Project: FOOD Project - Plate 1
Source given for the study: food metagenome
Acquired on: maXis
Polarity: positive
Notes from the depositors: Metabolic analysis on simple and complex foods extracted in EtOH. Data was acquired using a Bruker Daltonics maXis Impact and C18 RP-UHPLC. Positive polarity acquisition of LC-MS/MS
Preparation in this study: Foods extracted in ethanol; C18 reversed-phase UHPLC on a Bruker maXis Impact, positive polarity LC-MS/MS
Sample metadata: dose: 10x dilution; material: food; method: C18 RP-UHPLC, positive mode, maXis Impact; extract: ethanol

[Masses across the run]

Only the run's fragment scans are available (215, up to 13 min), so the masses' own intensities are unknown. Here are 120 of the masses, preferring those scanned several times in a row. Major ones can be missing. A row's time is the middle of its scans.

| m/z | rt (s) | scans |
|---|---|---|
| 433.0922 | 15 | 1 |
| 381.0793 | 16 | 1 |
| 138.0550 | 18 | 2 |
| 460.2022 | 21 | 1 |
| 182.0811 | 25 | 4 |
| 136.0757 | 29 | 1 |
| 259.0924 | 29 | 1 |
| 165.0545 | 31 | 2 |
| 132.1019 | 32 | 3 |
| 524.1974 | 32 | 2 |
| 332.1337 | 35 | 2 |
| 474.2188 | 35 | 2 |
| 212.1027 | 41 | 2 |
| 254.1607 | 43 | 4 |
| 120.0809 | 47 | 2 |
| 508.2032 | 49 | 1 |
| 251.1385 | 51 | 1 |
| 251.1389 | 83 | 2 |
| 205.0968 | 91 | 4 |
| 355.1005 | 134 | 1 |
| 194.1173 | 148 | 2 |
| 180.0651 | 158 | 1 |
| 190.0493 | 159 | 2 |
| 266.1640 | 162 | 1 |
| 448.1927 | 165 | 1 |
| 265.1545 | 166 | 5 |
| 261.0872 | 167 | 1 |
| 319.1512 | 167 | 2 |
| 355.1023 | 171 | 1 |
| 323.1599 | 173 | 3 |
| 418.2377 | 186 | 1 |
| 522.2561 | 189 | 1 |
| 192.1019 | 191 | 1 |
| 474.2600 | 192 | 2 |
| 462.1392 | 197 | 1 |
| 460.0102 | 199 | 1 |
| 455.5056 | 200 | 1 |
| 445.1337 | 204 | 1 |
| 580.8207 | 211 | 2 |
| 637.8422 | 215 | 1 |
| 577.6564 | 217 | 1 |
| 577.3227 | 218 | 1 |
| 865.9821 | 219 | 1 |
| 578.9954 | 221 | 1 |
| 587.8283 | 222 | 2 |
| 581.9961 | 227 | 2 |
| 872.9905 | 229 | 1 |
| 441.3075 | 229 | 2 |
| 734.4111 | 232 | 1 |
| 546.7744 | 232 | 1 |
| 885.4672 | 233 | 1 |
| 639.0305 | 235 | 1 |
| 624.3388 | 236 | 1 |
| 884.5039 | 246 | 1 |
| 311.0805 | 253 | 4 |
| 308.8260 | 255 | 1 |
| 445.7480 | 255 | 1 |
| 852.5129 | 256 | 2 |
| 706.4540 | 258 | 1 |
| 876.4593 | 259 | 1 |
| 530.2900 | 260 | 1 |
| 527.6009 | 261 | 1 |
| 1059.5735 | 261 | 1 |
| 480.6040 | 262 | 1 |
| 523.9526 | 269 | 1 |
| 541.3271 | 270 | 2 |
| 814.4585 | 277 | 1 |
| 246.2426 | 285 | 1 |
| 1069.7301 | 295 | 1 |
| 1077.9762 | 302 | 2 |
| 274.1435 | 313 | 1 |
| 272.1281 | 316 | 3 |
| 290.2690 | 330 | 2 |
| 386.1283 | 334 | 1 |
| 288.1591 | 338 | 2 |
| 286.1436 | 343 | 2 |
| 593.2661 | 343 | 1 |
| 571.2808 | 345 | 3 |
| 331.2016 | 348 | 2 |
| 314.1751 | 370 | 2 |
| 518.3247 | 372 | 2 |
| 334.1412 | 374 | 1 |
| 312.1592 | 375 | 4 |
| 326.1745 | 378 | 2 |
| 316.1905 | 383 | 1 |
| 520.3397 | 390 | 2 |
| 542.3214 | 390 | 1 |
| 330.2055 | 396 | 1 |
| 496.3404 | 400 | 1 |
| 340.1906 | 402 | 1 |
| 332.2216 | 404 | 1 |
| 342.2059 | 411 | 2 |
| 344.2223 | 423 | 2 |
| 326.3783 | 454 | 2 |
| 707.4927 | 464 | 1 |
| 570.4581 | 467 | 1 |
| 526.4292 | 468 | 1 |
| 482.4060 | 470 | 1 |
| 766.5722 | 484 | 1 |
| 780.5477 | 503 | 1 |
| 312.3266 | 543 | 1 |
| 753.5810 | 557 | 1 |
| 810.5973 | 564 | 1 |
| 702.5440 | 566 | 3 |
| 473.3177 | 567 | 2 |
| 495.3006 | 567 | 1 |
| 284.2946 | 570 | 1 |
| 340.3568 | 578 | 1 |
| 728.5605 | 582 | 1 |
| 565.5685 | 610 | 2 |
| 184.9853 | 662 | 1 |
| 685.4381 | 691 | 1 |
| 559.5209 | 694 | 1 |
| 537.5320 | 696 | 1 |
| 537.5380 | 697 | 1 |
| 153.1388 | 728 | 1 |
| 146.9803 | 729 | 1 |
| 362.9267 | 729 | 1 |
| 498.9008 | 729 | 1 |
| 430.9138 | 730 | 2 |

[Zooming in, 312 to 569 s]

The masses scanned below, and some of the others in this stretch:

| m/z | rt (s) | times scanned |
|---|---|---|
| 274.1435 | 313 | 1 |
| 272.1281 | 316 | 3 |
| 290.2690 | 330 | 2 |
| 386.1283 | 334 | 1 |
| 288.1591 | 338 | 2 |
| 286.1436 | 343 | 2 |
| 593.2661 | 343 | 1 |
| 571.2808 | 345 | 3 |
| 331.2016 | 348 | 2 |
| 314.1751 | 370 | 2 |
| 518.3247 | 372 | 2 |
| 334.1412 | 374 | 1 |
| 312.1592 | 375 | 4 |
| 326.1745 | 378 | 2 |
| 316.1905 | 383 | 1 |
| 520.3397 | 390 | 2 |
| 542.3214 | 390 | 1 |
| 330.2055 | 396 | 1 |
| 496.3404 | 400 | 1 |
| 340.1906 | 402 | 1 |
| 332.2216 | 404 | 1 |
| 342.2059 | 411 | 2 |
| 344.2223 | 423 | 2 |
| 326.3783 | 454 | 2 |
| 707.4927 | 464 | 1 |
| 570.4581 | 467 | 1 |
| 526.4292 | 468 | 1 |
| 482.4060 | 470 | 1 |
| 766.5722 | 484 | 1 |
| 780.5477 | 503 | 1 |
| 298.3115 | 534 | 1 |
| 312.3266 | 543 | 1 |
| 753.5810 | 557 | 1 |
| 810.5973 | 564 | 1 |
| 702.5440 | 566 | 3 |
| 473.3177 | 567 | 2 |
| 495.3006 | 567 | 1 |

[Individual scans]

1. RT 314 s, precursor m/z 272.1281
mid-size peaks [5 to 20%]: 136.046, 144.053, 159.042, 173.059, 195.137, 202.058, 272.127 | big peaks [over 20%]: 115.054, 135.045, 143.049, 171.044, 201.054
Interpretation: Level 2: Piperyline | C16H17NO3 | [M+H]+ | O=C(C=CC=Cc1ccc2c(c1)OCO2)N1CCCC1.
Fragment ions:
  115.054 C9H7+ loss of C7H11NO3
  135.045 C8H7O2+ loss of C8H11NO
  143.049 C10H7O+ loss of C6H11NO2
  171.044 C11H7O2+ loss of C5H11NO
  173.059 C11H9O2+ loss of C5H9NO
  201.054 C12H9O3+ loss of C4H9N
  272.127 precursor

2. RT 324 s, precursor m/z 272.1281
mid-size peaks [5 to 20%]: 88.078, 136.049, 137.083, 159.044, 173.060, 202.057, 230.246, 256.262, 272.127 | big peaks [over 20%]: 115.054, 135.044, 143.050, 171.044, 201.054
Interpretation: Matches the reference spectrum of Piperyline. Formula C16H17NO3, ion [M+H]+, structure O=C(C=CC=Cc1ccc2c(c1)OCO2)N1CCCC1.
Fragment ions:
  115.054 C9H7+ loss of C7H11NO3
  135.044 C8H7O2+ loss of C8H11NO
  143.050 C10H7O+ loss of C6H11NO2
  159.044 C10H7O2+ loss of C6H11NO
  171.044 C11H7O2+ loss of C5H11NO
  173.060 C11H9O2+ loss of C5H9NO
  201.054 C12H9O3+ loss of C4H9N
  272.127 precursor

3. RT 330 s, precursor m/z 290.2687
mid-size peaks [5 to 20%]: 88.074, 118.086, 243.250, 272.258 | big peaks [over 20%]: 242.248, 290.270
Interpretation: C16H36NO3+; most likely C16H35NO3 as [M+H]+. No structure assigned. Confidence 0.81. Likely class: Organonitrogen compounds.
Possible structures for C16H35NO3 [M+H]+ (probability):
  N,N-bis(2-hydroxyethyl)dodecan-1-amine oxide, CCCCCCCCCCCC[N+]([O-])(CCO)CCO, p=0.46
  none of these, p=0.54
Fragment ions:
  118.086 C5H12NO2+ loss of C11H24O
  242.248 C15H32NO+ loss of CH4O2
  272.258 C16H34NO2+ loss of H2O
  290.270 precursor

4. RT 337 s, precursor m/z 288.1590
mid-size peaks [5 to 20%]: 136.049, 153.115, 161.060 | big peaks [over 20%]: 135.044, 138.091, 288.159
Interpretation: Neutral formula C17H21NO3 ([M+H]+); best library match Piperanine, SMILES O=C(C=CCCc1ccc2c(c1)OCO2)N1CCCCC1.
Fragment ions:
  135.044 C8H7O2+ methylenedioxybenzyl or methoxybenzoyl
  138.091 C8H12NO+ loss of C9H10O2
  161.060 C10H9O2+ loss of C7H13NO
  288.159 precursor

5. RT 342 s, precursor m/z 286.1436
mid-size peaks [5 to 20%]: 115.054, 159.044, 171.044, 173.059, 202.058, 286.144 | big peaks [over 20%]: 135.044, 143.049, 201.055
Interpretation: [M+H]+ of Piperine (C17H19NO3); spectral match. O=C(C=CC=Cc1ccc2c(c1)OCO2)N1CCCCC1.
Fragment ions:
  115.054 C9H7+ loss of C8H13NO3
  135.044 C8H7O2+ loss of C9H13NO
  143.049 C10H7O+ loss of C7H13NO2
  159.044 C10H7O2+ loss of C7H13NO
  171.044 C11H7O2+ loss of C6H13NO
  173.059 C11H9O2+ loss of C6H11NO
  201.055 C12H9O3+ loss of C5H11N
  286.144 precursor

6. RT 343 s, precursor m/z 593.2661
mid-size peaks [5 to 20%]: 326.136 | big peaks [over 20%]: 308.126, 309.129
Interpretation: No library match. Formula candidates: C24H41N4O13+ 0.17.

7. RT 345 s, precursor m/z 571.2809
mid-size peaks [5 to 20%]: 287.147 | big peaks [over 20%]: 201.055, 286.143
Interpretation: Appears at about the same time as scan 5, and the two masses fit one molecule, C17H19NO3, as [M+H]+ there and [2M+H]+ here. The ion is then C34H39N2O6+.
Fragment ions:
  201.055 C12H9O3+
  286.143 C17H20NO3+

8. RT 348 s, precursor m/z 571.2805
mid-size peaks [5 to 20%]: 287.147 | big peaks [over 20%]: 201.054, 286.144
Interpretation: Comes out with scan 5, and the two masses fit one molecule, C17H19NO3, as [M+H]+ there and [2M+H]+ here. That would make the ion C34H39N2O6+.
Fragment ions:
  201.054 C12H9O3+
  286.144 C17H20NO3+

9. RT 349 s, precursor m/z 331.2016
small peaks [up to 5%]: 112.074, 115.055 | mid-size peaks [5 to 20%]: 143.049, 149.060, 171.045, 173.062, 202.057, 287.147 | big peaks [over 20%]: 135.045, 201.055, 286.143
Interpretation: C19H27N2O3+; most likely C19H26N2O3 as [M+H]+. No structure assigned. Confidence 0.99.
Fragment ions:
  115.055 C9H7+
  135.045 C8H7O2+ loss of C11H20N2O
  143.049 C10H7O+ loss of C9H20N2O2
  149.060 C9H9O2+ loss of C10H18N2O
  171.045 C11H7O2+ loss of C8H20N2O
  201.055 C12H9O3+ loss of C7H18N2
  286.143 C17H20NO3+ loss of C2H7N

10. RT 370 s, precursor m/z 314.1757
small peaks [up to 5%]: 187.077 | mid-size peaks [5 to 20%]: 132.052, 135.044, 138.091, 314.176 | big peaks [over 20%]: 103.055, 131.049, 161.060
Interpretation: Ion formula C19H24NO3+; adduct and structure open. Confidence 1.00. Likely class: Benzodioxoles.
Fragment ions:
  103.055 C8H7+
  131.049 C9H7O+ loss of C10H17NO2
  135.044 C8H7O2+ loss of C11H17NO
  138.091 C8H12NO+ loss of C11H12O2
  161.060 C10H9O2+ loss of C9H15NO
  314.176 precursor

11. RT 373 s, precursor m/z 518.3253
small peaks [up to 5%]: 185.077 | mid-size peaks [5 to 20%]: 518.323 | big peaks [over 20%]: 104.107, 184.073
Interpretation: Fragments are those of a lysophosphatidylcholine. Mass fits LPC 18:3, C26H48NO7P, as [M+H]+.
Fragment ions:
  104.107 C5H14NO+
  184.073 C5H15NO4P+
  518.323 precursor

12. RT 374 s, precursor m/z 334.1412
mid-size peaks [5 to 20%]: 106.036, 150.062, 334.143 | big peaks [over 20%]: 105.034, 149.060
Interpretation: Tentatively Piperettine, O=C(C=CC=CC=Cc1ccc2c(c1)OCO2)N1CCCCC1 (C19H21NO3, [M+Na]+). This ion alone may not settle the call. Confidence 0.61.
Fragment ions:
  105.034 C7H5O+
  149.060 C9H9O2+ loss of C10H12NNaO
  334.143 precursor

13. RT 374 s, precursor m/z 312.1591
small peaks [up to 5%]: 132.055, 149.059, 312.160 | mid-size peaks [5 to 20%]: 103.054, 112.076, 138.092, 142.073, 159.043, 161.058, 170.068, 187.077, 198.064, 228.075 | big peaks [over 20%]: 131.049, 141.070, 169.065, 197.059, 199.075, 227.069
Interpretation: Comes out with scan 12, and together they fit one molecule, C19H21NO3, as [M+Na]+ there and [M+H]+ here. The ion is then C19H22NO3+.
Fragment ions:
  103.054 C8H7+
  112.076 C6H10NO+
  131.049 C9H7O+ loss of C10H15NO2
  141.070 C11H9+ loss of C8H13NO3
  149.059 C9H9O2+ loss of C10H13NO
  169.065 C12H9O+ loss of C7H13NO2
  197.059 C13H9O2+ loss of C6H13NO
  199.075 C13H11O2+ loss of C6H11NO
  227.069 C14H11O3+ loss of C5H11N
  312.160 precursor

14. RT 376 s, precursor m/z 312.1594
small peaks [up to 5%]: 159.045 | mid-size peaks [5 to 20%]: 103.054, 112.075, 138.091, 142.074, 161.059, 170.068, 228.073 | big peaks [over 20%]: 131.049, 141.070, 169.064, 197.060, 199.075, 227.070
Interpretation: Comes out with scan 12, and the two masses fit one molecule, C19H21NO3, as [M+Na]+ there and [M+H]+ here. The ion is then C19H22NO3+.
Fragment ions:
  103.054 C8H7+
  112.075 C6H10NO+
  131.049 C9H7O+ loss of C10H15NO2
  138.091 C8H12NO+ loss of C11H10O2
  141.070 C11H9+ loss of C8H13NO3
  161.059 C10H9O2+ loss of C9H13NO
  169.064 C12H9O+ loss of C7H13NO2
  197.060 C13H9O2+ loss of C6H13NO
  199.075 C13H11O2+ loss of C6H11NO
  227.070 C14H11O3+ loss of C5H11N

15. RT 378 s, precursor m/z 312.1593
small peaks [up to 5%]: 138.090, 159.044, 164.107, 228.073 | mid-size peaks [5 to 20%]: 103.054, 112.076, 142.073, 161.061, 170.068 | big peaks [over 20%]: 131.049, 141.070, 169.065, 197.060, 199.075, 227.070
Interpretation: Comes out with scan 12, and together they fit one molecule, C19H21NO3, as [M+Na]+ there and [M+H]+ here. The ion is then C19H22NO3+.
Fragment ions:
  103.054 C8H7+
  112.076 C6H10NO+
  131.049 C9H7O+ loss of C10H15NO2
  138.090 C8H12NO+ loss of C11H10O2
  141.070 C11H9+ loss of C8H13NO3
  159.044 C10H7O2+ loss of C9H15NO
  164.107 C10H14NO+ loss of C9H8O2
  169.065 C12H9O+ loss of C7H13NO2
  197.060 C13H9O2+ loss of C6H13NO
  199.075 C13H11O2+ loss of C6H11NO
  227.070 C14H11O3+ loss of C5H11N

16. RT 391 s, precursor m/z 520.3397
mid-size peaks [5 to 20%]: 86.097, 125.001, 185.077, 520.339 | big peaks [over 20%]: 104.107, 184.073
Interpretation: [M+H]+ of LPC 18:2, C26H50NO7P (rule-based lipid annotation).
Fragment ions:
  86.097 C5H12N+
  104.107 C5H14NO+
  125.001 C2H6O4P+
  184.073 C5H15NO4P+
  520.339 precursor

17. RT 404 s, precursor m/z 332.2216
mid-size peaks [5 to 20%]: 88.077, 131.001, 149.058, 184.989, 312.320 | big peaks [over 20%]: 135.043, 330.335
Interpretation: Tentative composition C20H30NO3+. Confidence 0.86.
Fragment ions:
  88.077 C4H10NO+
  135.043 C8H7O2+ loss of C12H23NO

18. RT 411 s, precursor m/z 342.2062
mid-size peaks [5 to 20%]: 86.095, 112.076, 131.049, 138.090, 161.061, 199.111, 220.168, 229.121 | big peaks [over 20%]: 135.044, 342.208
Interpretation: Tentative: Pipernonaline (C21H27NO3, [M+H]+), O=C(C=CCCCCC=Cc1ccc2c(c1)OCO2)N1CCCCC1, or a close isomer.
Fragment ions:
  112.076 C6H10NO+
  131.049 C9H7O+
  135.044 C8H7O2+
  138.090 C8H12NO+
  199.111 C14H15O+ loss of C7H13NO2
  342.208 precursor

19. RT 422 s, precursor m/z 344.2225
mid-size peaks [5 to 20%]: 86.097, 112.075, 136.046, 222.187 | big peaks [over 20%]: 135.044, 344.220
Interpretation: Level 2: Piperolein B | C21H29NO3 | [M+H]+ | O=C(CCCCCCC=Cc1ccc2c(c1)OCO2)N1CCCCC1.
Fragment ions:
  86.097 C5H12N+
  112.075 C6H10NO+
  135.044 C8H7O2+
  344.220 precursor

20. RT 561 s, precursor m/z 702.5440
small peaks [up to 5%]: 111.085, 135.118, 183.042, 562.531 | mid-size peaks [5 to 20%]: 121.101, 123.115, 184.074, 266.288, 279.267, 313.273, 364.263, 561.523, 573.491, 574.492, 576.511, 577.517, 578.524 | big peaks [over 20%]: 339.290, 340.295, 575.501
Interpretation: Ion formula C39H77NO7P+; adduct and structure open. Confidence 0.96.
Fragment ions:
  121.101 C9H13+
  183.042 C5H12O5P+
  184.074 C5H15NO4P+
  279.267 C19H35O+
  313.273 C19H37O3+
  339.290 C21H39O3+
  364.263 C25H34NO+
  561.523 C37H69O3+ loss of C2H8NO4P
  562.531 C33H73NO3P+ loss of C6H4O4
  575.501 C37H67O4+
  576.511 C33H71NO4P+ loss of C6H6O3
  577.517 C37H69O4+ loss of C2H8NO3P

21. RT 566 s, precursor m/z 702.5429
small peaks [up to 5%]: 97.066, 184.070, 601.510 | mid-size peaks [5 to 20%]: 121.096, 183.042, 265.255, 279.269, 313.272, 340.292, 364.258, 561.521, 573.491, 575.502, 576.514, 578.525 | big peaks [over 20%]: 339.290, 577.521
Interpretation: C39H77NO7P+; most likely C39H76NO7P as [M+H]+. No structure assigned. Confidence 0.92.
Fragment ions:
  183.042 C5H12O5P+
  279.269 C19H35O+
  339.290 C21H39O3+
  575.502 C37H67O4+

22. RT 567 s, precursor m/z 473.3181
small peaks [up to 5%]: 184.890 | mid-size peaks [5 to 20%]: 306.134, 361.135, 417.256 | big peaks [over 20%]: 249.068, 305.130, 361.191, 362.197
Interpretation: C29H46O3P+; most likely C29H45O3P as [M+H]+. No structure assigned. Confidence 0.94. Likely class: Benzene and substituted derivatives.
Possible structures for C29H45O3P [M+H]+ (probability):
  CC(C)(C)c1ccc(OP(C)(=O)Oc2ccc(C(C)(C)C)cc2C(C)(C)C)c(C(C)(C)C)c1, p=0.25
  bis(2,4-ditert-butylphenyl) methyl phosphite, COP(Oc1ccc(C(C)(C)C)cc1C(C)(C)C)Oc1ccc(C(C)(C)C)cc1C(C)(C)C, p=0.14
  Cc1cc(C(C)(C)C)c(OP(O)Oc2ccc(C(C)(C)C)cc2C(C)(C)C)c(C(C)(C)C)c1, p=0.11
  none of these, p=0.50
Fragment ions:
  249.068 C13H14O3P+
  305.130 C17H22O3P+ loss of C12H24
  361.191 C21H30O3P+ loss of C8H16
  417.256 C25H38O3P+ loss of C4H8

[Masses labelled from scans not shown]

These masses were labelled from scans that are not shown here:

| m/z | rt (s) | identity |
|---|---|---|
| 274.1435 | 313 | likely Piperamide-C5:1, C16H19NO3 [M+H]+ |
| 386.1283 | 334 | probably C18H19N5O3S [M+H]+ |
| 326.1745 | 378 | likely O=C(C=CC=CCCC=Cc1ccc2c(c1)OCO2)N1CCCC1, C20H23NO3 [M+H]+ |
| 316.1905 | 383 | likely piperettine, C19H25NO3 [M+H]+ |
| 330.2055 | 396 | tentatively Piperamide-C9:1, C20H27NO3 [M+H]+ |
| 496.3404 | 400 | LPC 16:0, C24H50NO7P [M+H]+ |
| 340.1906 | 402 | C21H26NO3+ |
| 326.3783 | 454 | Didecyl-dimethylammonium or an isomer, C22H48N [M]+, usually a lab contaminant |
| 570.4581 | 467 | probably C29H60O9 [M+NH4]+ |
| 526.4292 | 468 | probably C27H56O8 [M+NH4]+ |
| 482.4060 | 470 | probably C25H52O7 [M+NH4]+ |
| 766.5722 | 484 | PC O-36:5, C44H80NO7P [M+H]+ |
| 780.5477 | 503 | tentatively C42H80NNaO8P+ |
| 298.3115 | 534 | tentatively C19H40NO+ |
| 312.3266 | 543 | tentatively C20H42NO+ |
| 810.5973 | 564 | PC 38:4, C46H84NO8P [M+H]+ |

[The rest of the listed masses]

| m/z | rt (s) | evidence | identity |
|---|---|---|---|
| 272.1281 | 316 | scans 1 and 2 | putatively Piperyline, C16H17NO3 [M+H]+ |
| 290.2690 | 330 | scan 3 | probably C16H35NO3 [M+H]+ |
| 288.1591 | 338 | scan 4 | putatively Piperanine, C17H21NO3 [M+H]+ |
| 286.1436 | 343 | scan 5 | putatively Piperine, C17H19NO3 [M+H]+ |
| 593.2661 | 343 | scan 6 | not assigned |
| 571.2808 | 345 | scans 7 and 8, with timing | probably [2M+H]+ of the molecule that gives 286.1436 (putatively Piperine) |
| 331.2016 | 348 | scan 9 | probably C19H26N2O3 [M+H]+ |
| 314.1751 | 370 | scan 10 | C19H24NO3+ |
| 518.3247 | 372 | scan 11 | LPC 18:3, C26H48NO7P [M+H]+ |
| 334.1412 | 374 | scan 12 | tentatively Piperettine, C19H21NO3 [M+Na]+ |
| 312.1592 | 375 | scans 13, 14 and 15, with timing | probably [M+H]+ of the molecule that gives 334.1412 (tentatively Piperettine) |
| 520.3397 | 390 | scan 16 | LPC 18:2, C26H50NO7P [M+H]+ |
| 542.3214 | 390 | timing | probably [M+Na]+ of the molecule that gives 520.3397 (LPC 18:2) |
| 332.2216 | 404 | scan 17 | tentatively C20H30NO3+ |
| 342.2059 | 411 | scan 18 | tentatively Pipernonaline or an isomer, C21H27NO3 [M+H]+ |
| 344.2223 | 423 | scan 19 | putatively Piperolein B, C21H29NO3 [M+H]+ |
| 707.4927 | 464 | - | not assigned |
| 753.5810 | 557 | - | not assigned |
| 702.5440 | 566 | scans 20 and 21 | probably C39H76NO7P [M+H]+ |
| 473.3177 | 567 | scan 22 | probably C29H45O3P [M+H]+ |
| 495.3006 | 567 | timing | probably [M+Na]+ of the molecule that gives 473.3177 (C29H45O3P) |

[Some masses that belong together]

- At 343 s, 2 masses probably come from one molecule, putatively Piperine (C17H19NO3): 286.1436 [M+H]+ and 571.2808 [2M+H]+.
- At 374 s, 2 masses probably come from one molecule, tentatively Piperettine (C19H21NO3): 334.1412 [M+Na]+ and 312.1592 [M+H]+.
- At 390 s, 2 masses probably come from one molecule, LPC 18:2 (C26H50NO7P): 520.3397 [M+H]+ and 542.3214 [M+Na]+.
- At 567 s, 2 masses probably come from one molecule, C29H45O3P: 473.3177 [M+H]+ and 495.3006 [M+Na]+.